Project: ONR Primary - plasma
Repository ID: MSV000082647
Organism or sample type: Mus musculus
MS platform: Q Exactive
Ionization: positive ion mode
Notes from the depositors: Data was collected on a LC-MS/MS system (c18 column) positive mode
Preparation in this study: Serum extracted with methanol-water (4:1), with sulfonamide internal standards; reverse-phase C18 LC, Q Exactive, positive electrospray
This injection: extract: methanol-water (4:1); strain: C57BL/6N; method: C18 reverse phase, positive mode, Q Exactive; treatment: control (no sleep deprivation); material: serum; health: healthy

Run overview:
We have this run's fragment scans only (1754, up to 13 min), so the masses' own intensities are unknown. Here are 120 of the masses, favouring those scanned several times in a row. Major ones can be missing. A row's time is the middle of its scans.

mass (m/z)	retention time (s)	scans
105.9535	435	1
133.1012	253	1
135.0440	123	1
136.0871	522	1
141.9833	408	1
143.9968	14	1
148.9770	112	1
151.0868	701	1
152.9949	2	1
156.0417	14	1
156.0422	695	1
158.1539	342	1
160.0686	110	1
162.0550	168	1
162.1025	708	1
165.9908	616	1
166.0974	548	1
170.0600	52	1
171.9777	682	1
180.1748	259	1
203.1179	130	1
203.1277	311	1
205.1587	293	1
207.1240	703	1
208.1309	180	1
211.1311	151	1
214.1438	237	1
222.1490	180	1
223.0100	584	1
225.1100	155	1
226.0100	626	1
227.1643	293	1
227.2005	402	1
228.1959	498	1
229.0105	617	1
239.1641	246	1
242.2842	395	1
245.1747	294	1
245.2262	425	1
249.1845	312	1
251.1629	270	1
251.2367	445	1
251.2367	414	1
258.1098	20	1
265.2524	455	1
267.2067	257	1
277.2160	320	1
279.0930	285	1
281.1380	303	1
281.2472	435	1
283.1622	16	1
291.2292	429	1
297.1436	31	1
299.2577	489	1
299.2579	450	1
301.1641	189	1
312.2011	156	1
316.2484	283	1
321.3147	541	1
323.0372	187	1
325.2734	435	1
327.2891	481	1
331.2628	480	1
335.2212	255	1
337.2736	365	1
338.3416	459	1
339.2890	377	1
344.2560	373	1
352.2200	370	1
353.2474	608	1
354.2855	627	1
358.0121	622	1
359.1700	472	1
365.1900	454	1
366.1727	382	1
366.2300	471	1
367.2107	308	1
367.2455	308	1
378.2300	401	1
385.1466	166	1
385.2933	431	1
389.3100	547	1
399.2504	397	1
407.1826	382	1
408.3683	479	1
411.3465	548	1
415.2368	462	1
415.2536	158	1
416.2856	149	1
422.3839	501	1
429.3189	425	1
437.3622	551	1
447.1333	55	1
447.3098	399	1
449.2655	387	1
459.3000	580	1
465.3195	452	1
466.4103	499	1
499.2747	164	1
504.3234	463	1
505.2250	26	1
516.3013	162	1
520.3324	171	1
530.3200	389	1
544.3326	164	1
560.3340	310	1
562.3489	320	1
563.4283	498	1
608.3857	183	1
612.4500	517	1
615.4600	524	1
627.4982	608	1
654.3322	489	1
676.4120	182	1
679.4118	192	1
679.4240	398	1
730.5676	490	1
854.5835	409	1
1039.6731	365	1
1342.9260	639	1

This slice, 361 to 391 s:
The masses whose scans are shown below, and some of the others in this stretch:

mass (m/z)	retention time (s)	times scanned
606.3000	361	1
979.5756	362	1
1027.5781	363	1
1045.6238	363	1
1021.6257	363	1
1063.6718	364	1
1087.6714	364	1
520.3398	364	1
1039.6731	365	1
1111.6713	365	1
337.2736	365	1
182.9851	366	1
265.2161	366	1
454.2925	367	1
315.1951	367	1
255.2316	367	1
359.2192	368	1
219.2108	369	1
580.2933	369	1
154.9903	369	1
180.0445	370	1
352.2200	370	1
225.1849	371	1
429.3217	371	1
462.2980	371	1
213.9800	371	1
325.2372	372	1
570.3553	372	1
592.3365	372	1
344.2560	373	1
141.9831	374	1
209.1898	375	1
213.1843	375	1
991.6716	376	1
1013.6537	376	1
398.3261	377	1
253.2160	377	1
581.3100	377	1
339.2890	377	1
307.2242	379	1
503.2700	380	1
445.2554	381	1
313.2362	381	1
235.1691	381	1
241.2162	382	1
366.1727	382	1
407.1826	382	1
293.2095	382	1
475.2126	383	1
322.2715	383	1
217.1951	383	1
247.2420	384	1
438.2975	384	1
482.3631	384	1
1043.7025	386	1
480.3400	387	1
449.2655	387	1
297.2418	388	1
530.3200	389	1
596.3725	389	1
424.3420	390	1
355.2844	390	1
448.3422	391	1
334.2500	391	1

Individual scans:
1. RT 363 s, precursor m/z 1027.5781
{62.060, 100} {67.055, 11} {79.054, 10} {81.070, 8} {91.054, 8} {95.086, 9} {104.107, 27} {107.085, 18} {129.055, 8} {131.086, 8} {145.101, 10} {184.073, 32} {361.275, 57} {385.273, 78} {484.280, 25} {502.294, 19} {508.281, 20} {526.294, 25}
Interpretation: By mass alone: 145.101 C11H13+, 131.086 C10H11+, 129.055 C6H9O3+, 107.085 C8H11+, 104.107 C5H14NO+, 95.086 C7H11+, 91.054 C7H7+, 81.070 C6H9+, 79.054 C6H7+, 67.055 C5H7+, 62.060 C2H8NO+.

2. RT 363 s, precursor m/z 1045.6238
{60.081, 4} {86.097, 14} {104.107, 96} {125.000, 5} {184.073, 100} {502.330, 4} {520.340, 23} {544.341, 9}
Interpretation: By mass alone: 104.107 C5H14NO+, 86.097 C5H12N+.

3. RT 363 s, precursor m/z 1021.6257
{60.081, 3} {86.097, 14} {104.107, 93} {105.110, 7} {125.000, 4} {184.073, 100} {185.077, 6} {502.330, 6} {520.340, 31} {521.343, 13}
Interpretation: By mass alone: 104.107 C5H14NO+, 86.097 C5H12N+.

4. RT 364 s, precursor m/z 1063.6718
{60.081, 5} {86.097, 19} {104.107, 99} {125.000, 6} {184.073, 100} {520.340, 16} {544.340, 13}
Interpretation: By mass alone: 104.107 C5H14NO+, 86.097 C5H12N+, 60.081 C3H10N+.

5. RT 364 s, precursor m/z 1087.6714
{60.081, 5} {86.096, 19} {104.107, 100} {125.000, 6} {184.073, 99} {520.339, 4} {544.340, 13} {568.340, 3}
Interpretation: Tentative composition C56H101N2O14P2+.
Peaks: m/z 184.073 C5H15NO4P+; m/z 125.000 C2H6O4P+; m/z 104.107 C5H14NO+; m/z 86.096 C5H12N+; m/z 60.081 C3H10N+

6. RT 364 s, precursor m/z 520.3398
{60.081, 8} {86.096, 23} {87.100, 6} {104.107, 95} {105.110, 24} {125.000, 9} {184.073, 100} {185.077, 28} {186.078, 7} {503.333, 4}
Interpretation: Level 3: LPC 18:2 | C26H50NO7P | [M+H]+.
Peaks: m/z 184.073 C5H15NO4P+; m/z 125.000 C2H6O4P+; m/z 104.107 C5H14NO+; m/z 86.096 C5H12N+; m/z 60.081 C3H10N+

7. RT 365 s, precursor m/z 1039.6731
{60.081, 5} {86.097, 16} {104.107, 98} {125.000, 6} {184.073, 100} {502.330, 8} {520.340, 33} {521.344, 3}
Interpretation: Elutes with scan 6, and together they fit one molecule, C26H50NO7P, as [M+H]+ there and [2M+H]+ here. That would make the ion C52H101N2O14P2+.
Peaks: m/z 184.073 C5H15NO4P+; m/z 125.000 C2H6O4P+; m/z 104.107 C5H14NO+; m/z 86.097 C5H12N+; m/z 60.081 C3H10N+

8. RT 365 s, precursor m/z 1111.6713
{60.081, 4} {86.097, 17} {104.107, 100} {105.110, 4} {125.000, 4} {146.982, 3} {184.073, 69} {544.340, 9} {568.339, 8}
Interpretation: By mass alone: 104.107 C5H14NO+, 86.097 C5H12N+.

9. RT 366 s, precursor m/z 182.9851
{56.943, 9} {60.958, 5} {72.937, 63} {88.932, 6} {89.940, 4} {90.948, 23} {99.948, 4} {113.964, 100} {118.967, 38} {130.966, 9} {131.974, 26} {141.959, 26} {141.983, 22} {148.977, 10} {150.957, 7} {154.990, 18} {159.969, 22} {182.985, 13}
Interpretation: Reads as inorganic or metal-containing ion.

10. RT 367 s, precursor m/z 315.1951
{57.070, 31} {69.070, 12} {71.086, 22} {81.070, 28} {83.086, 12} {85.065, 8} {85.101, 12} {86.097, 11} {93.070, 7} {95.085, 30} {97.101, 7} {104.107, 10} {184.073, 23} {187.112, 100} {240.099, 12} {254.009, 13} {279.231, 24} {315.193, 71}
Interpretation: By mass alone: 104.107 C5H14NO+, 97.101 C7H13+, 95.085 C7H11+, 93.070 C7H9+, 86.097 C5H12N+, 85.101 C6H13+, 85.065 C5H9O+, 83.086 C6H11+, 81.070 C6H9+, 71.086 C5H11+, 69.070 C5H9+, 57.070 C4H9+.

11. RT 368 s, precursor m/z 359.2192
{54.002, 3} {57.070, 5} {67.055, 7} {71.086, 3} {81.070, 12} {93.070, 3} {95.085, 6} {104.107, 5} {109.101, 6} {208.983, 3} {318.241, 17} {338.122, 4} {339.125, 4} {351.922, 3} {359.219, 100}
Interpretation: Tentative composition C20H32NaO4+. This scan alone may not settle the call.
Peaks: m/z 359.219 precursor; m/z 109.101 C8H13+; m/z 95.085 C7H11+; m/z 93.070 C7H9+; m/z 81.070 C6H9+; m/z 71.086 C5H11+; m/z 67.055 C5H7+; m/z 57.070 C4H9+
Structure candidates for C20H32O4 [M+Na]+, most likely first: PGB1, CCCCCC(O)C=CC1=C(CCCCCCC(=O)O)C(=O)CC1 (30%); other (70%)

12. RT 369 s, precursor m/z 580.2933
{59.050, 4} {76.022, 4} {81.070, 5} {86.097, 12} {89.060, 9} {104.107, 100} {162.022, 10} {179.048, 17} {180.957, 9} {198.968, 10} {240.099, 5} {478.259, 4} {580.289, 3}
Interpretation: By mass alone: 104.107 C5H14NO+, 89.060 C4H9O2+, 86.097 C5H12N+. Formula candidates: C28H47NNaO8S+ 0.11.

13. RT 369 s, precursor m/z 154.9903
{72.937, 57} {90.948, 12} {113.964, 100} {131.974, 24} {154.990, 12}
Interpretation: Reads as inorganic or metal-containing ion.

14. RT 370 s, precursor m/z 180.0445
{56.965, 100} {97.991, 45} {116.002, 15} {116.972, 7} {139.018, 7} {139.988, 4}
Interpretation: Likely calcium adduct ion: CaC6H10N3O+.

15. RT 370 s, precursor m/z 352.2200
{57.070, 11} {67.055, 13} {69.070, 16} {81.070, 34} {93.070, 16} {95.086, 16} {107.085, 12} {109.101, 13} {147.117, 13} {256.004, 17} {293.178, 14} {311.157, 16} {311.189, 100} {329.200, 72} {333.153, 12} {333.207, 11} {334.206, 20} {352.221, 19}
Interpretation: By mass alone: 147.117 C11H15+, 109.101 C8H13+, 107.085 C8H11+, 95.086 C7H11+, 93.070 C7H9+, 81.070 C6H9+, 69.070 C5H9+, 67.055 C5H7+, 57.070 C4H9+.

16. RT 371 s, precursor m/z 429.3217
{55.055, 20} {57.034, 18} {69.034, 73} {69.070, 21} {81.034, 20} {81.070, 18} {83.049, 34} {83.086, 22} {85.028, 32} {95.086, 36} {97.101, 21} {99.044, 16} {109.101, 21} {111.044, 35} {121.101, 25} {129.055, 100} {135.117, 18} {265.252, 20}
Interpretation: Tentatively Sorbitan monooleate, CCCCCCCCC=CCCCCCCCC(=O)OCC(O)C1OCC(O)C1O or a related isomer (C24H44O6, [M+H]+). Class: Fatty Acyls.
Peaks: m/z 265.252 C18H33O+; m/z 135.117 C10H15+; m/z 129.055 C6H9O3+; m/z 121.101 C9H13+; m/z 111.044 C6H7O2+; m/z 109.101 C8H13+; m/z 99.044 C5H7O2+; m/z 97.101 C7H13+; m/z 95.086 C7H11+; m/z 85.028 C4H5O2+; m/z 83.086 C6H11+; m/z 83.049 C5H7O+; m/z 81.070 C6H9+; m/z 81.034 C5H5O+; m/z 69.070 C5H9+; m/z 69.034 C4H5O+; m/z 57.034 C3H5O+; m/z 55.055 C4H7+
Structure candidates for C24H44O6 [M+H]+, most likely first: Sorbitan monooleate, CCCCCCCCC=CCCCCCCCC(=O)OCC(O)C1OCC(O)C1O (38%); CCCCCCCCC=CCCCCCCCC(=O)OC(CO)C1OCC(O)C1O (5%); other (57%)

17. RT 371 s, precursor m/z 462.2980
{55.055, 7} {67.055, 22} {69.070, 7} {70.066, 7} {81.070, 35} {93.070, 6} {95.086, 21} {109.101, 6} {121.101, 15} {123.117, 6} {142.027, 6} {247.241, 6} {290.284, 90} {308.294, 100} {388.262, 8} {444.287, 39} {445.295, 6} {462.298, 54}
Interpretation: Likely the lipid LPE O-18:3 (C23H44NO6P, [M+H]+).
Peaks: m/z 462.298 precursor; m/z 444.287 C23H43NO5P+; m/z 388.262 C20H39NO4P+; m/z 308.294 C20H38NO+; m/z 290.284 C20H36N+; m/z 142.027 C2H9NO4P+; m/z 123.117 C9H15+; m/z 121.101 C9H13+; m/z 109.101 C8H13+; m/z 95.086 C7H11+; m/z 93.070 C7H9+; m/z 81.070 C6H9+; m/z 70.066 C4H8N+; m/z 69.070 C5H9+; m/z 67.055 C5H7+; m/z 55.055 C4H7+

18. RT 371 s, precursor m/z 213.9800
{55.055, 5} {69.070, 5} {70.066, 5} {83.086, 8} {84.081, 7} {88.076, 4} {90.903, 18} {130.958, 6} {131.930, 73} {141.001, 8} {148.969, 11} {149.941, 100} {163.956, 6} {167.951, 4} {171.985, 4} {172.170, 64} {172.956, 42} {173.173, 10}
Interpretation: Reads as inorganic or metal-containing ion. This scan alone may not settle the call.

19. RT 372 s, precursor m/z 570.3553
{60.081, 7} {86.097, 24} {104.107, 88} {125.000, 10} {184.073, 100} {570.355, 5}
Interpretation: lysophosphatidylcholine; LPC 22:5; C30H52NO7P; [M+H]+.
Peaks: m/z 570.355 precursor; m/z 184.073 C5H15NO4P+; m/z 125.000 C2H6O4P+; m/z 104.107 C5H14NO+; m/z 86.097 C5H12N+; m/z 60.081 C3H10N+

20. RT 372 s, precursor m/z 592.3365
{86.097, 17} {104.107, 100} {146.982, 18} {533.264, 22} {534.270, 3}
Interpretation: Appears at about the same time as scan 19, and the two masses fit one molecule, C30H52NO7P, as [M+H]+ there and [M+Na]+ here. Tentatively the lipid LPC 22:5 (C30H52NO7P, [M+Na]+).
Peaks: m/z 533.264 C27H43NaO7P+; m/z 146.982 C2H5NaO4P+; m/z 104.107 C5H14NO+; m/z 86.097 C5H12N+

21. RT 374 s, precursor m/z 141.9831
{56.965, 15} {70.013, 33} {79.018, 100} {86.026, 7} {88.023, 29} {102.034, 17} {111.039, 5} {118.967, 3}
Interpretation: By mass alone: 79.018 C5H3O+.

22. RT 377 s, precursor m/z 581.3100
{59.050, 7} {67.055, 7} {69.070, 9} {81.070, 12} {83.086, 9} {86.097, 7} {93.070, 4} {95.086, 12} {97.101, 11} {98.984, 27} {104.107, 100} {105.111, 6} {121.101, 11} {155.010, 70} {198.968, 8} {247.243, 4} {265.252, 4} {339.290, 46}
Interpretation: The ion is C27H50O11P+. Class: Glycerophospholipids.
Peaks: m/z 339.290 C21H39O3+; m/z 265.252 C18H33O+; m/z 247.243 C18H31+; m/z 155.010 C3H8O5P+; m/z 121.101 C9H13+; m/z 98.984 H4O4P+; m/z 97.101 C7H13+; m/z 95.086 C7H11+; m/z 93.070 C7H9+; m/z 83.086 C6H11+; m/z 81.070 C6H9+; m/z 69.070 C5H9+; m/z 67.055 C5H7+; m/z 59.050 C3H7O+

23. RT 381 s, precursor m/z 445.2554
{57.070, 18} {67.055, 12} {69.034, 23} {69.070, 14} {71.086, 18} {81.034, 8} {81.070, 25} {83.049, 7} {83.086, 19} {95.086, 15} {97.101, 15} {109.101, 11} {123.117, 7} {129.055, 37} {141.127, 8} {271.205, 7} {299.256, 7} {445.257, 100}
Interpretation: By mass alone: 141.127 C9H17O+, 129.055 C6H9O3+, 123.117 C9H15+, 109.101 C8H13+, 97.101 C7H13+, 95.086 C7H11+, 83.086 C6H11+, 83.049 C5H7O+, 81.070 C6H9+, 81.034 C5H5O+, 71.086 C5H11+, 69.070 C5H9+, 69.034 C4H5O+, 67.055 C5H7+, 57.070 C4H9+.

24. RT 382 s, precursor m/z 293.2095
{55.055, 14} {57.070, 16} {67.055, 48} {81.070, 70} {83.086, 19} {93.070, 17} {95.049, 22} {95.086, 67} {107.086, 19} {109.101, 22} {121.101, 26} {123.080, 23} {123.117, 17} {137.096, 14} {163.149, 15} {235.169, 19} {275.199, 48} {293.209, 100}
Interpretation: Losses from the precursor: H2O to 275.199. By mass alone: 137.096 C9H13O+, 123.117 C9H15+, 123.080 C8H11O+, 121.101 C9H13+, 109.101 C8H13+, 107.086 C8H11+, 95.086 C7H11+, 95.049 C6H7O+, 93.070 C7H9+, 83.086 C6H11+, 81.070 C6H9+, 67.055 C5H7+, 57.070 C4H9+, 55.055 C4H7+.

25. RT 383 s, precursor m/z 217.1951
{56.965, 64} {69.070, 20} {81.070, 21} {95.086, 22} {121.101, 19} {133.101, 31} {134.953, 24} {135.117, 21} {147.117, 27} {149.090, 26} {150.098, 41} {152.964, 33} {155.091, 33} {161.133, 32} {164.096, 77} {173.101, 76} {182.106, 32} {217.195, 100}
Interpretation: Tentative composition C16H25+. This spectrum alone may not be enough to confirm it. Some main peaks are unassigned, so the spectrum may be mixed.

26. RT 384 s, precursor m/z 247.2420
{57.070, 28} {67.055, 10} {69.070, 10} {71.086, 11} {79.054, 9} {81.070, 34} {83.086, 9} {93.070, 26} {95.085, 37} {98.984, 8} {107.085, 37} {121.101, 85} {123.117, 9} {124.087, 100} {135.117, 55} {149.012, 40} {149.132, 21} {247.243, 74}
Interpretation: The ion is C18H31+.
Peaks: m/z 247.243 precursor; m/z 149.132 C11H17+; m/z 135.117 C10H15+; m/z 123.117 C9H15+; m/z 121.101 C9H13+; m/z 107.085 C8H11+; m/z 95.085 C7H11+; m/z 93.070 C7H9+; m/z 83.086 C6H11+; m/z 81.070 C6H9+; m/z 79.054 C6H7+; m/z 71.086 C5H11+; m/z 69.070 C5H9+; m/z 67.055 C5H7+; m/z 57.070 C4H9+

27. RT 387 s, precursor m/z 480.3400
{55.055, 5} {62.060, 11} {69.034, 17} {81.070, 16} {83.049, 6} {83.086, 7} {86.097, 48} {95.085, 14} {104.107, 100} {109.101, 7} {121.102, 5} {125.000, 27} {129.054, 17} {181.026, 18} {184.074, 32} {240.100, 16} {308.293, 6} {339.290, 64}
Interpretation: By mass alone: 129.054 C6H9O3+, 121.102 C9H13+, 109.101 C8H13+, 104.107 C5H14NO+, 95.085 C7H11+, 86.097 C5H12N+, 83.086 C6H11+, 83.049 C5H7O+, 81.070 C6H9+, 69.034 C4H5O+, 62.060 C2H8NO+, 55.055 C4H7+.

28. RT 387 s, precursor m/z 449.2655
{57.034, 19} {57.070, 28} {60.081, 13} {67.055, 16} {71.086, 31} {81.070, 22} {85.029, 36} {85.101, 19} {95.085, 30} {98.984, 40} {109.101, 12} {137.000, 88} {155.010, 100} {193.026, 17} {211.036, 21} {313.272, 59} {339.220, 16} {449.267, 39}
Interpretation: By mass alone: 109.101 C8H13+, 95.085 C7H11+, 85.101 C6H13+, 85.029 C4H5O2+, 81.070 C6H9+, 71.086 C5H11+, 67.055 C5H7+, 60.081 C3H10N+, 57.070 C4H9+, 57.034 C3H5O+.

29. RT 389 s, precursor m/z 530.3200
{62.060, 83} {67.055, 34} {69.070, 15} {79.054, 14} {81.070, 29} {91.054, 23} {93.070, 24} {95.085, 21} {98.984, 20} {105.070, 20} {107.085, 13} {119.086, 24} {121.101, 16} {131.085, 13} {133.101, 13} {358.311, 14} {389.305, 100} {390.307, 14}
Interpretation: Tentative composition C25H50NNaO7P+. This spectrum alone may not be enough to confirm it.
Peaks: m/z 358.311 C24H40NO+; m/z 133.101 C10H13+; m/z 131.085 C10H11+; m/z 121.101 C9H13+; m/z 119.086 C9H11+; m/z 107.085 C8H11+; m/z 105.070 C8H9+; m/z 95.085 C7H11+; m/z 93.070 C7H9+; m/z 91.054 C7H7+; m/z 81.070 C6H9+; m/z 79.054 C6H7+; m/z 69.070 C5H9+; m/z 67.055 C5H7+; m/z 62.060 C2H8NO+

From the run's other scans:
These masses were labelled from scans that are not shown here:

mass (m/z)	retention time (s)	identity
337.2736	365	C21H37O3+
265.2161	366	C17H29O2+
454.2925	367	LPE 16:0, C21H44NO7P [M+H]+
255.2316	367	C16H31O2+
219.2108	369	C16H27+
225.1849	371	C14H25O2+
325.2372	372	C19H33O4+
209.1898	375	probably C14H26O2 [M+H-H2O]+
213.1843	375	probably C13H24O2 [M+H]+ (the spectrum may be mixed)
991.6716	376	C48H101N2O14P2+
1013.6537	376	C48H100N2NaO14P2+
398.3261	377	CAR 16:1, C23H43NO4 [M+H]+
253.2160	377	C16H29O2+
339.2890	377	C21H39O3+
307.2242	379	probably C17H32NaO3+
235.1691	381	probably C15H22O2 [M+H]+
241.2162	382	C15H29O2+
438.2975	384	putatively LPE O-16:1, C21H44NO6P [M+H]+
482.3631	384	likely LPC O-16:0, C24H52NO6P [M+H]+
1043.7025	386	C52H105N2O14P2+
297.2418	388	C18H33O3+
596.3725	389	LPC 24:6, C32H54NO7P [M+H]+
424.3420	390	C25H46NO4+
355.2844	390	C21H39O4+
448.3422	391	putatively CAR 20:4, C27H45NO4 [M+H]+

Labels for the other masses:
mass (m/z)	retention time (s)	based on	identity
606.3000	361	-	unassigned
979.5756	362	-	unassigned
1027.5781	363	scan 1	unassigned
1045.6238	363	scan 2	unassigned
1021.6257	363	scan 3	unassigned
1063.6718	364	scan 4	unassigned
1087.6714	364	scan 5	tentatively C56H101N2O14P2+
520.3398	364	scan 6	LPC 18:2, C26H50NO7P [M+H]+
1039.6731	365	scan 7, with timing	probably [2M+H]+ of the molecule that gives 520.3398 (LPC 18:2)
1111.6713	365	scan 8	unassigned
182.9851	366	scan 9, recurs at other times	probably an inorganic or metal-containing ion (perhaps background, or a peak's tail)
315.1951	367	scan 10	unassigned
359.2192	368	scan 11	tentatively C20H32NaO4+
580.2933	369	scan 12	unassigned
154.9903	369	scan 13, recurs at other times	probably an inorganic or metal-containing ion (perhaps background, or a peak's tail)
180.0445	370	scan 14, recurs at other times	probably a calcium adduct ion (perhaps background, or a peak's tail)
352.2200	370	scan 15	unassigned
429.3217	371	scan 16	tentatively Sorbitan monooleate or an isomer, C24H44O6 [M+H]+, usually a lab contaminant
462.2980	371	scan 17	likely LPE O-18:3, C23H44NO6P [M+H]+
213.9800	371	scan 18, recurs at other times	probably an inorganic or metal-containing ion (perhaps background, or a peak's tail)
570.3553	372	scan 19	LPC 22:5, C30H52NO7P [M+H]+
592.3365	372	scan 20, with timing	probably [M+Na]+ of the molecule that gives 570.3553 (LPC 22:5)
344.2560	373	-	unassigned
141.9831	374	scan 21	unassigned
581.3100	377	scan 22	C27H50O11P+
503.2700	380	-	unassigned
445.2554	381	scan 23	unassigned
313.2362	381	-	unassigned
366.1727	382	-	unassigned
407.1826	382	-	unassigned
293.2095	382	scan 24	unassigned
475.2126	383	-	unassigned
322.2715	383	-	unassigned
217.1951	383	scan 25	tentatively C16H25+ (the spectrum may be mixed)
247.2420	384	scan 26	C18H31+
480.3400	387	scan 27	unassigned
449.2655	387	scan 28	unassigned
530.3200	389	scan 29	tentatively C25H50NNaO7P+
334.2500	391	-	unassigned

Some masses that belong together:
- At 364 s, 2 masses probably come from one molecule, LPC 18:2 (C26H50NO7P): 520.3398 [M+H]+ and 1039.6731 [2M+H]+.
- At 372 s, 2 masses probably come from one molecule, LPC 22:5 (C30H52NO7P): 570.3553 [M+H]+ and 592.3365 [M+Na]+.